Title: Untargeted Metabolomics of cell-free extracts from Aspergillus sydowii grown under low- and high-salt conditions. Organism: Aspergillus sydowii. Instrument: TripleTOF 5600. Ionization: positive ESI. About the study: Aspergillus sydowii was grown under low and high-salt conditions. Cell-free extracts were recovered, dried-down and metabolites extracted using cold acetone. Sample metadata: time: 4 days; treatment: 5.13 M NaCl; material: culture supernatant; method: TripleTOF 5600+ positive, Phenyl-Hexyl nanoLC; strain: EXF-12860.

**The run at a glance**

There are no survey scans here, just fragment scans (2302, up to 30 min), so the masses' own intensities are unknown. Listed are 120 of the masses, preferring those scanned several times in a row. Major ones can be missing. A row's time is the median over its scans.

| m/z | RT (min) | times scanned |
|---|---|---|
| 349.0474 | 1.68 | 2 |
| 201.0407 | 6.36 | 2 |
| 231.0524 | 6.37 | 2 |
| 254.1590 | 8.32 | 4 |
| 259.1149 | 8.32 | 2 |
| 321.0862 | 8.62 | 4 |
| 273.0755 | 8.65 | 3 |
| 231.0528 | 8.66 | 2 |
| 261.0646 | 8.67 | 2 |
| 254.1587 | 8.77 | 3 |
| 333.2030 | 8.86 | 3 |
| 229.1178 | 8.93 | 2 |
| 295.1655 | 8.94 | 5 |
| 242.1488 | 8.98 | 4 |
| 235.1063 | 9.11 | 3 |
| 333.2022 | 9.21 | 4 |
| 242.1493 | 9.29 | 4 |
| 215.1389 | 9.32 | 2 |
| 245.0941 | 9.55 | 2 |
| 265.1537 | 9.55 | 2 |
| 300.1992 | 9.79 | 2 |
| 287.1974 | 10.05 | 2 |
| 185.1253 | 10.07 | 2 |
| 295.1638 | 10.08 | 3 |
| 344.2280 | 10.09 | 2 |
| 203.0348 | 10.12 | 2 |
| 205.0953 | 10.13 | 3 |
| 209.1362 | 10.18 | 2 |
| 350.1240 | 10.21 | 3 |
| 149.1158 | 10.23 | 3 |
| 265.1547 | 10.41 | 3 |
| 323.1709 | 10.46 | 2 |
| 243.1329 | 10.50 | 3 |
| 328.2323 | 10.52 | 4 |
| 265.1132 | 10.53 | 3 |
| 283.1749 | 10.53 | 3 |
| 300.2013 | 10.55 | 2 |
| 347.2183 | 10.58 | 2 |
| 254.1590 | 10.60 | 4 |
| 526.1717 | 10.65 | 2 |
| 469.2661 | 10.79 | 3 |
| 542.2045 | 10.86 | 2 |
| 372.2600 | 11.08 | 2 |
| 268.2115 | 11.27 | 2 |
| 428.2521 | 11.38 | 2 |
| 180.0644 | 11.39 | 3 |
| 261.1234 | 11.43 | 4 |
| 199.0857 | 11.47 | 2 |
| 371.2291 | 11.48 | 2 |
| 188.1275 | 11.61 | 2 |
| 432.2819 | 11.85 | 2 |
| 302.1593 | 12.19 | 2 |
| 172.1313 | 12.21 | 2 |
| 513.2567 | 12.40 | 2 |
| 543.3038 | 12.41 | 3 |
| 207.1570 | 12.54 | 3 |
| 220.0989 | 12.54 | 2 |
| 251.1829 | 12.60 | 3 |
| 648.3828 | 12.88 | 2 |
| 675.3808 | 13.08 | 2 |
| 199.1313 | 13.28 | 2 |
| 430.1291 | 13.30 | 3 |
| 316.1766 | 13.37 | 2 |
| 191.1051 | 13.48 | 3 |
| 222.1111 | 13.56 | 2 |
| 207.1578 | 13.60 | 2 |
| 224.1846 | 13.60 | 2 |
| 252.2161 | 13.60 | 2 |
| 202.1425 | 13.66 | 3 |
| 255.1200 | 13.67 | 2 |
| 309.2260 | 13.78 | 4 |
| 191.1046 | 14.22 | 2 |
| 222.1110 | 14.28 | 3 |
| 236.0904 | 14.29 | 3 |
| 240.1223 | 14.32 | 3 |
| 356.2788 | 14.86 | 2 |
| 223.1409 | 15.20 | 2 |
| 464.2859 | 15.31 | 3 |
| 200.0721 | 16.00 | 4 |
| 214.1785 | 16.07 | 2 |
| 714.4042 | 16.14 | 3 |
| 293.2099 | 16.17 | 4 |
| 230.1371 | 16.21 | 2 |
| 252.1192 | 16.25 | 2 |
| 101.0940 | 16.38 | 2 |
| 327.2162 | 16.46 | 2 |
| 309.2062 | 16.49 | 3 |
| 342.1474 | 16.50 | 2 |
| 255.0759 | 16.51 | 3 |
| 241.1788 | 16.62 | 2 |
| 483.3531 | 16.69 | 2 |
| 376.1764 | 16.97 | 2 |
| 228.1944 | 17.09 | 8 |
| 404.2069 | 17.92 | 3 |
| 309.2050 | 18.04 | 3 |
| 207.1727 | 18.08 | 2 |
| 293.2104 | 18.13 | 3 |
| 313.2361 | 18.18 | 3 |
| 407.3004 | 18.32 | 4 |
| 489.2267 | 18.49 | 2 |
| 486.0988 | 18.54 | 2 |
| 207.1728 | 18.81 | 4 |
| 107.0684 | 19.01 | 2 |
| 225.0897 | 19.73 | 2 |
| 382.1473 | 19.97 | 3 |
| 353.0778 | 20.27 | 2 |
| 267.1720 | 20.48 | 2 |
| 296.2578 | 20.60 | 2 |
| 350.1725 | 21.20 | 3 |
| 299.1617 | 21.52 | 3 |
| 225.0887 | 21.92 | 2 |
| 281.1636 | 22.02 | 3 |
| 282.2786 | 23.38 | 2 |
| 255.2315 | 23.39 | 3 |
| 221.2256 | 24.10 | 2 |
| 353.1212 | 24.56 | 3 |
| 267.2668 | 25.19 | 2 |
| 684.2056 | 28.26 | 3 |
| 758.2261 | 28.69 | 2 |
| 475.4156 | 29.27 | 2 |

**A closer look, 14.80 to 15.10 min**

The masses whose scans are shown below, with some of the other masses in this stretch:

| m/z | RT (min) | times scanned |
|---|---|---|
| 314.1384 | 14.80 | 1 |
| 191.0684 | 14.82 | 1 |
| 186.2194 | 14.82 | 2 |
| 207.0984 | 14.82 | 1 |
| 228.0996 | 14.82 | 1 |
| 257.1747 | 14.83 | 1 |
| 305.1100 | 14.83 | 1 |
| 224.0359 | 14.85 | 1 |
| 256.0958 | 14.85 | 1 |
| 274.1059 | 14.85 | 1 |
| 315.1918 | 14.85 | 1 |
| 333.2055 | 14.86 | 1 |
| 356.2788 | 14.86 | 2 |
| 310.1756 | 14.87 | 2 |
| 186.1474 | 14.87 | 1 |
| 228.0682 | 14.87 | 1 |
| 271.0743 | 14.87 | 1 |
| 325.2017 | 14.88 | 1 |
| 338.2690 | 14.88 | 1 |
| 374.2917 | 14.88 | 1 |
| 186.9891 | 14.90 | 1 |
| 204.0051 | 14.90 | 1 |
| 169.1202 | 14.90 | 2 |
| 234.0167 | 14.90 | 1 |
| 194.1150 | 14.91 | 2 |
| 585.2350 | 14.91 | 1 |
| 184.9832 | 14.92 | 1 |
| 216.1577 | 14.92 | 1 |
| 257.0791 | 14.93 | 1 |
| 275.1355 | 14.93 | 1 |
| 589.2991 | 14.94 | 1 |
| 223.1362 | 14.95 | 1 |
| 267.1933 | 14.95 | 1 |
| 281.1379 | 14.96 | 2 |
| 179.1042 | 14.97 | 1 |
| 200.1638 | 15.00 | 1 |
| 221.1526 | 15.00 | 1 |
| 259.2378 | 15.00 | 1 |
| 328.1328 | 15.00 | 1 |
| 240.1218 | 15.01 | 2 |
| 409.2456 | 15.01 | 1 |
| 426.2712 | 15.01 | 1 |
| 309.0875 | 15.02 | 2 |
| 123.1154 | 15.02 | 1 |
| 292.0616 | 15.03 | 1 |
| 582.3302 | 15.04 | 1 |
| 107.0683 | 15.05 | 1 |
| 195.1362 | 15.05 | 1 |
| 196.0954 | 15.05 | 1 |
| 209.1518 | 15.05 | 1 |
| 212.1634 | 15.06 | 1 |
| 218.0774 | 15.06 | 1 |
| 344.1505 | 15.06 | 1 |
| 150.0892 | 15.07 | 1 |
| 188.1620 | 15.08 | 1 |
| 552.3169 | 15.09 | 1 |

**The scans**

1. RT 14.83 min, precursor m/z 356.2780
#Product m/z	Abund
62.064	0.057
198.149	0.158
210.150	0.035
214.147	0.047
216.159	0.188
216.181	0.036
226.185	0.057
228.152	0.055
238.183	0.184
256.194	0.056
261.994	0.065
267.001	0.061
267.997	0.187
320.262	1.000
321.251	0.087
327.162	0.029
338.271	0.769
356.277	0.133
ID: Ion formula probably C20H38NO4+. Another ion of the same compound would help confirm this. Estimated probability 0.71.
Assigned peaks:
  198.149 = C11H20NO2+ (loss of C9H18O2)
  216.159 = C11H22NO3+ (loss of C9H16O)
  238.183 = C14H24NO2+ (loss of C6H14O2)
  256.194 = C14H26NO3+ (loss of C6H12O)
  320.262 = C20H34NO2+ (loss of 2 H2O)
  338.271 = C20H36NO3+ (loss of H2O)
  356.277 = precursor

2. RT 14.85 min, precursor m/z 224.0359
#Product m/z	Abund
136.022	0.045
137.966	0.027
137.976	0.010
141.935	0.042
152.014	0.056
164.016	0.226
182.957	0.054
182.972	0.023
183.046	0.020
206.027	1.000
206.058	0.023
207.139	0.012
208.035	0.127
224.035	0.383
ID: Ion C10H10NO3S+, likely [M+H]+ of C10H9NO3S; structure open. Estimated probability 0.97.
Structure candidates for C10H9NO3S [M+H]+, most likely first:
  45% O=C(O)CCn1c(=O)sc2ccccc21
  17% 2-(3-oxo-4H-1,4-benzothiazin-2-yl)acetic acid, O=C(O)CC1Sc2ccccc2NC1=O
  5% 3-(2-Thioxo-benzooxazol-3-yl)-propionic acid, O=C(O)CCn1c(=S)oc2ccccc21
  3% 3-(3-oxo-2,1-benzothiazol-1-yl)propanoic acid, O=C(O)CCn1sc(=O)c2ccccc21
  30% other
Assigned peaks:
  136.022 = C7H6NS+ (loss of C3H4O3)
  164.016 = C8H6NOS+ (loss of C2H4O2)
  206.027 = C10H8NO2S+ (loss of H2O)
  224.035 = precursor

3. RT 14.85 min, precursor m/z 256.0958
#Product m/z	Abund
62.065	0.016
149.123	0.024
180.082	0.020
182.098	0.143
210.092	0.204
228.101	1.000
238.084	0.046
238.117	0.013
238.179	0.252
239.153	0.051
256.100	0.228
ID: Ion C15H14NO3+, likely [M+H]+ of C15H13NO3; structure open. Estimated probability 0.82.
Assigned peaks:
  182.098 = C13H12N+ (loss of C2H2O3)
  210.092 = C14H12NO+ (loss of CH2O2)
  228.101 = C14H14NO2+ (loss of CO)
  238.084 = C15H12NO2+ (loss of H2O)
  256.100 = precursor

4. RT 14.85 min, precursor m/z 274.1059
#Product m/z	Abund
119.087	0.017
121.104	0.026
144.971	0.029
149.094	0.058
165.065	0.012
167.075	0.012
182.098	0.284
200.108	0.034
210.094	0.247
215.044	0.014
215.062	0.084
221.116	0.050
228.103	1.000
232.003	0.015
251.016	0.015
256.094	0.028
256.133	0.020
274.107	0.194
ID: Ion formula probably C15H16NO4+. Another ion of the same compound would help confirm this. Estimated probability 0.66.
Assigned peaks:
  182.098 = C13H12N+ (loss of C2H4O4)
  210.094 = C14H12NO+ (loss of CH2O2 + H2O)
  228.103 = C14H14NO2+ (loss of CH2O2)
  274.107 = precursor

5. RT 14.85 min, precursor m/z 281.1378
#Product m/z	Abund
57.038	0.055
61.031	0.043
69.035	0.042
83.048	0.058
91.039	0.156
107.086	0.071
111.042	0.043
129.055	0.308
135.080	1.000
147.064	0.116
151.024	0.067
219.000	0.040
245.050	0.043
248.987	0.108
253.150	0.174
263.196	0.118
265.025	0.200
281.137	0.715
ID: Ion formula probably C15H21O5+. Estimated probability 0.80.
Assigned peaks:
  69.035 = C4H5O+
  83.048 = C5H7O+ (loss of C10H14O4)
  91.039 = C3H7O3+ (loss of C12H14O2)
  107.086 = C8H11+ (loss of C7H10O5)
  129.055 = C6H9O3+ (loss of C9H12O2)
  135.080 = C9H11O+ (loss of C6H10O4)
  147.064 = C6H11O4+ (loss of C9H10O)
  281.137 = precursor

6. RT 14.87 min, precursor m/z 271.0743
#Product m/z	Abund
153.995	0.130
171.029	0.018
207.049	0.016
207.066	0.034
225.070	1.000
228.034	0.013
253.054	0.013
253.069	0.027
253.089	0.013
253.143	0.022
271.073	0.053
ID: Ion C11H15N2O4S+, likely [M+H]+ of C11H14N2O4S; structure open. Estimated probability 0.97.
Structure candidates for C11H14N2O4S [M+H]+, most likely first:
  14% 3-methyl-2-[(2-nitrophenyl)sulfanylamino]butanoic acid, CC(C)C(NSc1ccccc1[N+](=O)[O-])C(=O)O
  7% CC(C)C(NC(=O)c1cc(C(N)=O)cs1)C(=O)O
  79% other
Assigned peaks:
  153.995 = C6H4NO2S+ (loss of C5H11NO2)
  225.070 = C10H13N2O2S+ (loss of CH2O2)
  271.073 = precursor

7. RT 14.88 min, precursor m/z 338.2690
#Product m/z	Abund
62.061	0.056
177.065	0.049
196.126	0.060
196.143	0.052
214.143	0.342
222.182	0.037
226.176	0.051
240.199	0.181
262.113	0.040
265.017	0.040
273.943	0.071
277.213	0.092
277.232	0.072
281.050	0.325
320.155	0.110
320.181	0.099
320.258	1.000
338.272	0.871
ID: Ion formula probably C20H36NO3+. Estimated probability 0.83.
Assigned peaks:
  62.061 = C2H8NO+
  214.143 = C11H20NO3+ (loss of C9H16)
  240.199 = C14H26NO2+ (loss of C6H10O)
  320.258 = C20H34NO2+ (loss of H2O)
  338.272 = precursor

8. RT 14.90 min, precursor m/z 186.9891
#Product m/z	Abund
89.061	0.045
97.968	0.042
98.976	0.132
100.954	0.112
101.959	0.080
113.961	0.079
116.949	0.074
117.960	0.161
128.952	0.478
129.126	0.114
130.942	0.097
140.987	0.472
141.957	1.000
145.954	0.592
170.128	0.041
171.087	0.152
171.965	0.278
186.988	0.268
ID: Likely inorganic or metal-containing ion. Estimated probability 0.80.

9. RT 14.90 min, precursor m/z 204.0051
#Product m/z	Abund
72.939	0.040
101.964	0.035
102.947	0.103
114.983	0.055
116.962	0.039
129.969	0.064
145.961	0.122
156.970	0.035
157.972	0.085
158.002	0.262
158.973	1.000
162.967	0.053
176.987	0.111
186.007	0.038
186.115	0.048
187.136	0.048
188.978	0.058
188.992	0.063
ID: Likely inorganic or metal-containing ion. Estimated probability 0.80.

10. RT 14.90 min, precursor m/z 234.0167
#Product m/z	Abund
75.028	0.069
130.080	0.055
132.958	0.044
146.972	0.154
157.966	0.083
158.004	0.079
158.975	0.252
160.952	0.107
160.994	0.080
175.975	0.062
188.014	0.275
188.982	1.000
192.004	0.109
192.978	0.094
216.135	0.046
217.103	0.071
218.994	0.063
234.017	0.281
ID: Likely inorganic or metal-containing ion. A better scan would help confirm this. Estimated probability 0.63.

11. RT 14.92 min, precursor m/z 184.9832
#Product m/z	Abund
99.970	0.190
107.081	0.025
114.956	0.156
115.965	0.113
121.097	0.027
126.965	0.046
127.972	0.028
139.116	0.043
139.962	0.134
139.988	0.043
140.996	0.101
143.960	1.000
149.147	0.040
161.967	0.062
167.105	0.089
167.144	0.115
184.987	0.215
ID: Likely inorganic or metal-containing ion. Estimated probability 0.80.

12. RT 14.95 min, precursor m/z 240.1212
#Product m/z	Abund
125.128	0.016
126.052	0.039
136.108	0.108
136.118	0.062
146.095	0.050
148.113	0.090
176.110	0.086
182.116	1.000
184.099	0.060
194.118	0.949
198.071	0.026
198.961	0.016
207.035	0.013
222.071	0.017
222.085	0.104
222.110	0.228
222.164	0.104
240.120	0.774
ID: Ion C12H18NO4+, likely [M+H]+ of C12H17NO4; structure open. Estimated probability 0.89.
Assigned peaks:
  146.095 = C10H12N+ (loss of C2H6O4)
  148.113 = C10H14N+ (loss of C2H4O4)
  182.116 = C10H16NO2+ (loss of C2H2O2)
  194.118 = C11H16NO2+ (loss of CH2O2)
  222.110 = C12H16NO3+ (loss of H2O)

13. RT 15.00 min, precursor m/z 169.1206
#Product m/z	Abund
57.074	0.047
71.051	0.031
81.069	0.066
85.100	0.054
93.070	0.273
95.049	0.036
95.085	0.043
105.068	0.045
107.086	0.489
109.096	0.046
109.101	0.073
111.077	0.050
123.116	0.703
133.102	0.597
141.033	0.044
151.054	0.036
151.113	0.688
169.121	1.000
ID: Ion C10H17O2+, likely [M+H]+ of C10H16O2; structure open. Estimated probability 0.97.
Assigned peaks:
  71.051 = C4H7O+ (loss of C6H10O)
  81.069 = C6H9+ (loss of C4H8O2)
  85.100 = C6H13+ (loss of C4H4O2)
  93.070 = C7H9+ (loss of C3H8O2)
  95.049 = C6H7O+ (loss of C4H10O)
  95.085 = C7H11+ (loss of C3H6O2)
  105.068 = C8H9+
  107.086 = C8H11+ (loss of C2H6O2)
  109.101 = C8H13+ (loss of C2H4O2)
  123.116 = C9H15+ (loss of CH2O2)
  133.102 = C10H13+ (loss of 2 H2O)
  151.113 = C10H15O+ (loss of H2O)
  169.121 = precursor

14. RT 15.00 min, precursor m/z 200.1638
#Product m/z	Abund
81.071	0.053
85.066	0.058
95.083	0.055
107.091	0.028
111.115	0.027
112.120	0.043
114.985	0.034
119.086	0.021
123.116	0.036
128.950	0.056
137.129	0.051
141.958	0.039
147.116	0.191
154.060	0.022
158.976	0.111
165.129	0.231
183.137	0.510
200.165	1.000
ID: Ion formula C11H22NO2+; adduct and structure open. Estimated probability 0.97.
Assigned peaks:
  81.071 = C6H9+ (loss of C5H13NO2)
  85.066 = C5H9O+ (loss of C6H13NO)
  111.115 = C8H15+ (loss of C3H7NO2)
  119.086 = C9H11+
  123.116 = C9H15+ (loss of C2H7NO2)
  147.116 = C11H15+ (loss of 2 H2O + NH3)
  165.129 = C11H17O+ (loss of H2O + NH3)
  183.137 = C11H19O2+ (loss of NH3)
  200.165 = precursor

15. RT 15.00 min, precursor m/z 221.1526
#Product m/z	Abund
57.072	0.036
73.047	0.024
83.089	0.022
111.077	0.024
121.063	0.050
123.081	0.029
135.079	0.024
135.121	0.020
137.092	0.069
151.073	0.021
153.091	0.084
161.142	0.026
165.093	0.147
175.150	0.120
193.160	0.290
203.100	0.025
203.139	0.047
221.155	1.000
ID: Ion C14H21O2+, likely [M+H]+ of C14H20O2; structure open. Estimated probability 0.84.
Structure candidates for C14H20O2 [M+H]+, most likely first:
  13% 2,6-Di-tert-butyl-1,4-benzoquinone, CC(C)(C)C1=CC(=O)C=C(C(C)(C)C)C1=O
  9% 3,5-Di-tert-butyl-o-benzoquinone, CC(C)(C)C1=CC(=O)C(=O)C(C(C)(C)C)=C1
  5% CC(C)(C)C1=CC(=O)C(C(C)(C)C)=CC1=O
  73% other
Assigned peaks:
  57.072 = C4H9+ (loss of C10H12O2)
  121.063 = C8H9O+ (loss of C6H12O)
  123.081 = C8H11O+ (loss of C6H10O)
  135.079 = C9H11O+ (loss of C5H10O)
  153.091 = C9H13O2+ (loss of C5H8)
  175.150 = C13H19+ (loss of CH2O2)
  193.160 = C13H21O+ (loss of CO)
  221.155 = precursor

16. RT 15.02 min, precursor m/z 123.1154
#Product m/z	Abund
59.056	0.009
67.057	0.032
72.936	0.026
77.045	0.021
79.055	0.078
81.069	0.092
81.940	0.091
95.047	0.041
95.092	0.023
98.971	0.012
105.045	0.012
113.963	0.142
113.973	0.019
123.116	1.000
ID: Ion formula C9H15+; adduct and structure open. Possibly formed in the source.

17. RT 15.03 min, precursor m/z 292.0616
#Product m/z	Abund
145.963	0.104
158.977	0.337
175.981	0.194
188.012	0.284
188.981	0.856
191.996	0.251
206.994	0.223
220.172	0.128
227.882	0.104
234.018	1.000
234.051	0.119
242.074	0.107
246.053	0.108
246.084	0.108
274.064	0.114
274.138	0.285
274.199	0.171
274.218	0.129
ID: Ion formula probably C17H10NO4+. Another ion of the same compound would help confirm this.

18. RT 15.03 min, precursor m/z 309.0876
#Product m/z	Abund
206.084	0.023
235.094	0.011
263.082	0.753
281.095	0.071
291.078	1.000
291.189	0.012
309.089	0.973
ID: [M+H]+ of C17H12N2O4; best candidate, uncertain: Flazin, O=C(O)c1cc2c([nH]c3ccccc32)c(-c2ccc(CO)o2)n1. Estimated probability 0.69.
Structure candidates for C17H12N2O4 [M+H]+, most likely first:
  69% Flazin, O=C(O)c1cc2c([nH]c3ccccc32)c(-c2ccc(CO)o2)n1
  6% Chaetominedione, O=c1[nH]c(=O)c(-c2ccc(CO)o2)c2[nH]c3ccccc3cc1-2
  3% O=C(O)c1ccc2c(=O)n3c(c(O)c2n1)-c1ccccc1CC3
  3% O=C1c2ncccc2-c2[nH]c(=O)c3cc(CO)c(CO)cc3c21
  19% other
Assigned peaks:
  263.082 = C16H11N2O2+ (loss of CH2O2)
  281.095 = C16H13N2O3+ (loss of CO)
  291.078 = C17H11N2O3+ (loss of H2O)
  309.089 = precursor

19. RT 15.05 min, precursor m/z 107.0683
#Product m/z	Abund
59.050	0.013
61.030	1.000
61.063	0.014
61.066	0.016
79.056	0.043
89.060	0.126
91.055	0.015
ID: Ion C4H11O3+, likely [M+H]+ of C4H10O3; structure open. Estimated probability 1.00. Likely class: Organooxygen compounds.
Assigned peaks:
  61.030 = C2H5O2+ (loss of C2H6O)
  89.060 = C4H9O2+ (loss of H2O)

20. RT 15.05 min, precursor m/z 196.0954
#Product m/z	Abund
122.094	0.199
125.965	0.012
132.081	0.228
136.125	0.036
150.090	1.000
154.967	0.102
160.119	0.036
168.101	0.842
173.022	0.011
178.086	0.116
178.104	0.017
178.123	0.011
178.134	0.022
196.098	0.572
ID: Ion C10H14NO3+, likely [M+H]+ of C10H13NO3; structure open. Estimated probability 0.89.
Assigned peaks:
  132.081 = C9H10N+ (loss of CH2O2 + H2O)
  150.090 = C9H12NO+ (loss of CH2O2)
  168.101 = C9H14NO2+ (loss of CO)
  178.086 = C10H12NO2+ (loss of H2O)
  196.098 = precursor

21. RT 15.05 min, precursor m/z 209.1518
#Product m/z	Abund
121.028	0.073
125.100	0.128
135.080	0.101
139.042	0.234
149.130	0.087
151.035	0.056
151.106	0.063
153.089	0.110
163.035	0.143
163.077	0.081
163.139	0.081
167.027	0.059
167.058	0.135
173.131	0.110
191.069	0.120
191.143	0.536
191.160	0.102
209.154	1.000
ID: Ion formula probably C13H21O2+.

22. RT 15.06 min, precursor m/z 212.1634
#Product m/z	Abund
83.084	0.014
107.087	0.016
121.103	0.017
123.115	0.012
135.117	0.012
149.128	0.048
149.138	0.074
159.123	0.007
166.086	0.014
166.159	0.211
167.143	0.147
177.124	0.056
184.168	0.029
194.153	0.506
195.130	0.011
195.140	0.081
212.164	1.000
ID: Ion formula C12H22NO2+; adduct and structure open. Estimated probability 1.00.
Structure candidates for C12H21NO2 [M+H]+, most likely first:
  45% azacyclotridecane-2,13-dione, O=C1CCCCCCCCCCC(=O)N1
  4% 3-heptylpiperidine-2,6-dione, CCCCCCCC1CCC(=O)NC1=O
  51% other
Assigned peaks:
  166.159 = C11H20N+ (loss of CH2O2)
  167.143 = C11H19O+ (loss of CH3NO)
  184.168 = C11H22NO+ (loss of CO)
  194.153 = C12H20NO+ (loss of H2O)
  195.140 = C12H19O2+ (loss of NH3)
  212.164 = precursor

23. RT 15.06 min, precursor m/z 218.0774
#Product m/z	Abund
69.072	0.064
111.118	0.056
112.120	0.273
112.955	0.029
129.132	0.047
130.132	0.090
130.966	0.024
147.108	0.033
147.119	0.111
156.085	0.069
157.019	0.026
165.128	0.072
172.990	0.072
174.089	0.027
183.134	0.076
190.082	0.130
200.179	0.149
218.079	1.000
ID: Comes out with scan 20, and the two masses fit one molecule, C10H13NO3, as [M+H]+ there and [M+Na]+ here. The ion is then C10H13NNaO3+.

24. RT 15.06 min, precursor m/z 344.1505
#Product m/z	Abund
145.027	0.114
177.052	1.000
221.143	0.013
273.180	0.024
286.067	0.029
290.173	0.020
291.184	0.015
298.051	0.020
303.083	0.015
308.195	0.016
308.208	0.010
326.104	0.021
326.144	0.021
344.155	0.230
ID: Ion formula C19H22NO5+; adduct and structure open. Some main peaks are unassigned, so the spectrum may be mixed.

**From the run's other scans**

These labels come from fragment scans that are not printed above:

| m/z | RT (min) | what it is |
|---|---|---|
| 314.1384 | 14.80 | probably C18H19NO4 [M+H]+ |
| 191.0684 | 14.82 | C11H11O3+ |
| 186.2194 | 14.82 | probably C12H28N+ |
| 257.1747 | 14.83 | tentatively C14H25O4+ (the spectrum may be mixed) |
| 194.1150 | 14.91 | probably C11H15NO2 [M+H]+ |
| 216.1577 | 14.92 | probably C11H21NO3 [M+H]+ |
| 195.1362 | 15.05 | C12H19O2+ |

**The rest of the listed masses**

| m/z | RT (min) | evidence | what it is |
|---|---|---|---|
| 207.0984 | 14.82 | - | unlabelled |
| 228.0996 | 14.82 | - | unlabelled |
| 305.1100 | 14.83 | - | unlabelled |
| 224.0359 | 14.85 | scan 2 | probably C10H9NO3S [M+H]+ |
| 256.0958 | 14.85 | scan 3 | probably C15H13NO3 [M+H]+ |
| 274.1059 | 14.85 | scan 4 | tentatively C15H16NO4+ |
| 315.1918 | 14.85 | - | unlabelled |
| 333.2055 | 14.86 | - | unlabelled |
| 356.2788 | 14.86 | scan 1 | tentatively C20H38NO4+ |
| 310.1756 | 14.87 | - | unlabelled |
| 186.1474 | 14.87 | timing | probably [M+NH4]+ of the molecule that gives 169.1202 (C10H16O2) |
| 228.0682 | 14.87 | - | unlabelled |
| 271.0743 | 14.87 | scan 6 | probably C11H14N2O4S [M+H]+ |
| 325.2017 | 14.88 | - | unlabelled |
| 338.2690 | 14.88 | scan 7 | tentatively C20H36NO3+ |
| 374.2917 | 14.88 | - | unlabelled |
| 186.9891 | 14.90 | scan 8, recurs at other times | probably an inorganic or metal-containing ion (perhaps background, or a peak's tail) |
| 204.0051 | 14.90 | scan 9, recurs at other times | probably an inorganic or metal-containing ion (perhaps background, or a peak's tail) |
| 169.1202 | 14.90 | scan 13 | probably C10H16O2 [M+H]+ |
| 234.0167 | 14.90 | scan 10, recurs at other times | probably an inorganic or metal-containing ion (perhaps background, or a peak's tail) |
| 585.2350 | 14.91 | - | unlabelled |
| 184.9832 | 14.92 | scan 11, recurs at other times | probably an inorganic or metal-containing ion (perhaps background, or a peak's tail) |
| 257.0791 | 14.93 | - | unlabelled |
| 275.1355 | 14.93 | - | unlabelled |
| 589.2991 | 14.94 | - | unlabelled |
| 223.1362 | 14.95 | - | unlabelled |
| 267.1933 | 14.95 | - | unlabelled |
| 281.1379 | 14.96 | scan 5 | tentatively C15H21O5+ |
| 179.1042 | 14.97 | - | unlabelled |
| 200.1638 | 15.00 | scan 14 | C11H22NO2+ |
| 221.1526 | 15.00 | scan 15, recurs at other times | probably C14H20O2 [M+H]+ (perhaps background, or a peak's tail) |
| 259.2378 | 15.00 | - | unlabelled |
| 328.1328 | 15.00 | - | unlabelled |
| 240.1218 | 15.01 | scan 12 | probably C12H17NO4 [M+H]+ |
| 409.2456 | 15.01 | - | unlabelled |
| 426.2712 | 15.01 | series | probably an ethoxylated polymer, in a series with steps of C2H4O |
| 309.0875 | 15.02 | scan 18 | tentatively Flazin, C17H12N2O4 [M+H]+ |
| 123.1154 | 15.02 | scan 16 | probably C9H15+ |
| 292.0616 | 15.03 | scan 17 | tentatively C17H10NO4+ |
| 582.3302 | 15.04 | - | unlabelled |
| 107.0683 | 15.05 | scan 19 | probably C4H10O3 [M+H]+ |
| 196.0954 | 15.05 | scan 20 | probably C10H13NO3 [M+H]+ |
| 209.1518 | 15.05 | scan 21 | tentatively C13H21O2+ |
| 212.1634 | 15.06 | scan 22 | C12H22NO2+ |
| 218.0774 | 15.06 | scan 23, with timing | probably [M+Na]+ of the molecule that gives 196.0954 (C10H13NO3) |
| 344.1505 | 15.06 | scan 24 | probably C19H22NO5+ (the spectrum may be mixed) |
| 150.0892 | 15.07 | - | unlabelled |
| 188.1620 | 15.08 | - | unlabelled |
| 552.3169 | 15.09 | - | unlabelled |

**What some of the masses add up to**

- At 14.90 min, 2 masses probably come from one molecule, C10H16O2: 169.1202 [M+H]+ and 186.1474 [M+NH4]+.
- At 15.05 min, 2 masses probably come from one molecule, C10H13NO3: 196.0954 [M+H]+ and 218.0774 [M+Na]+.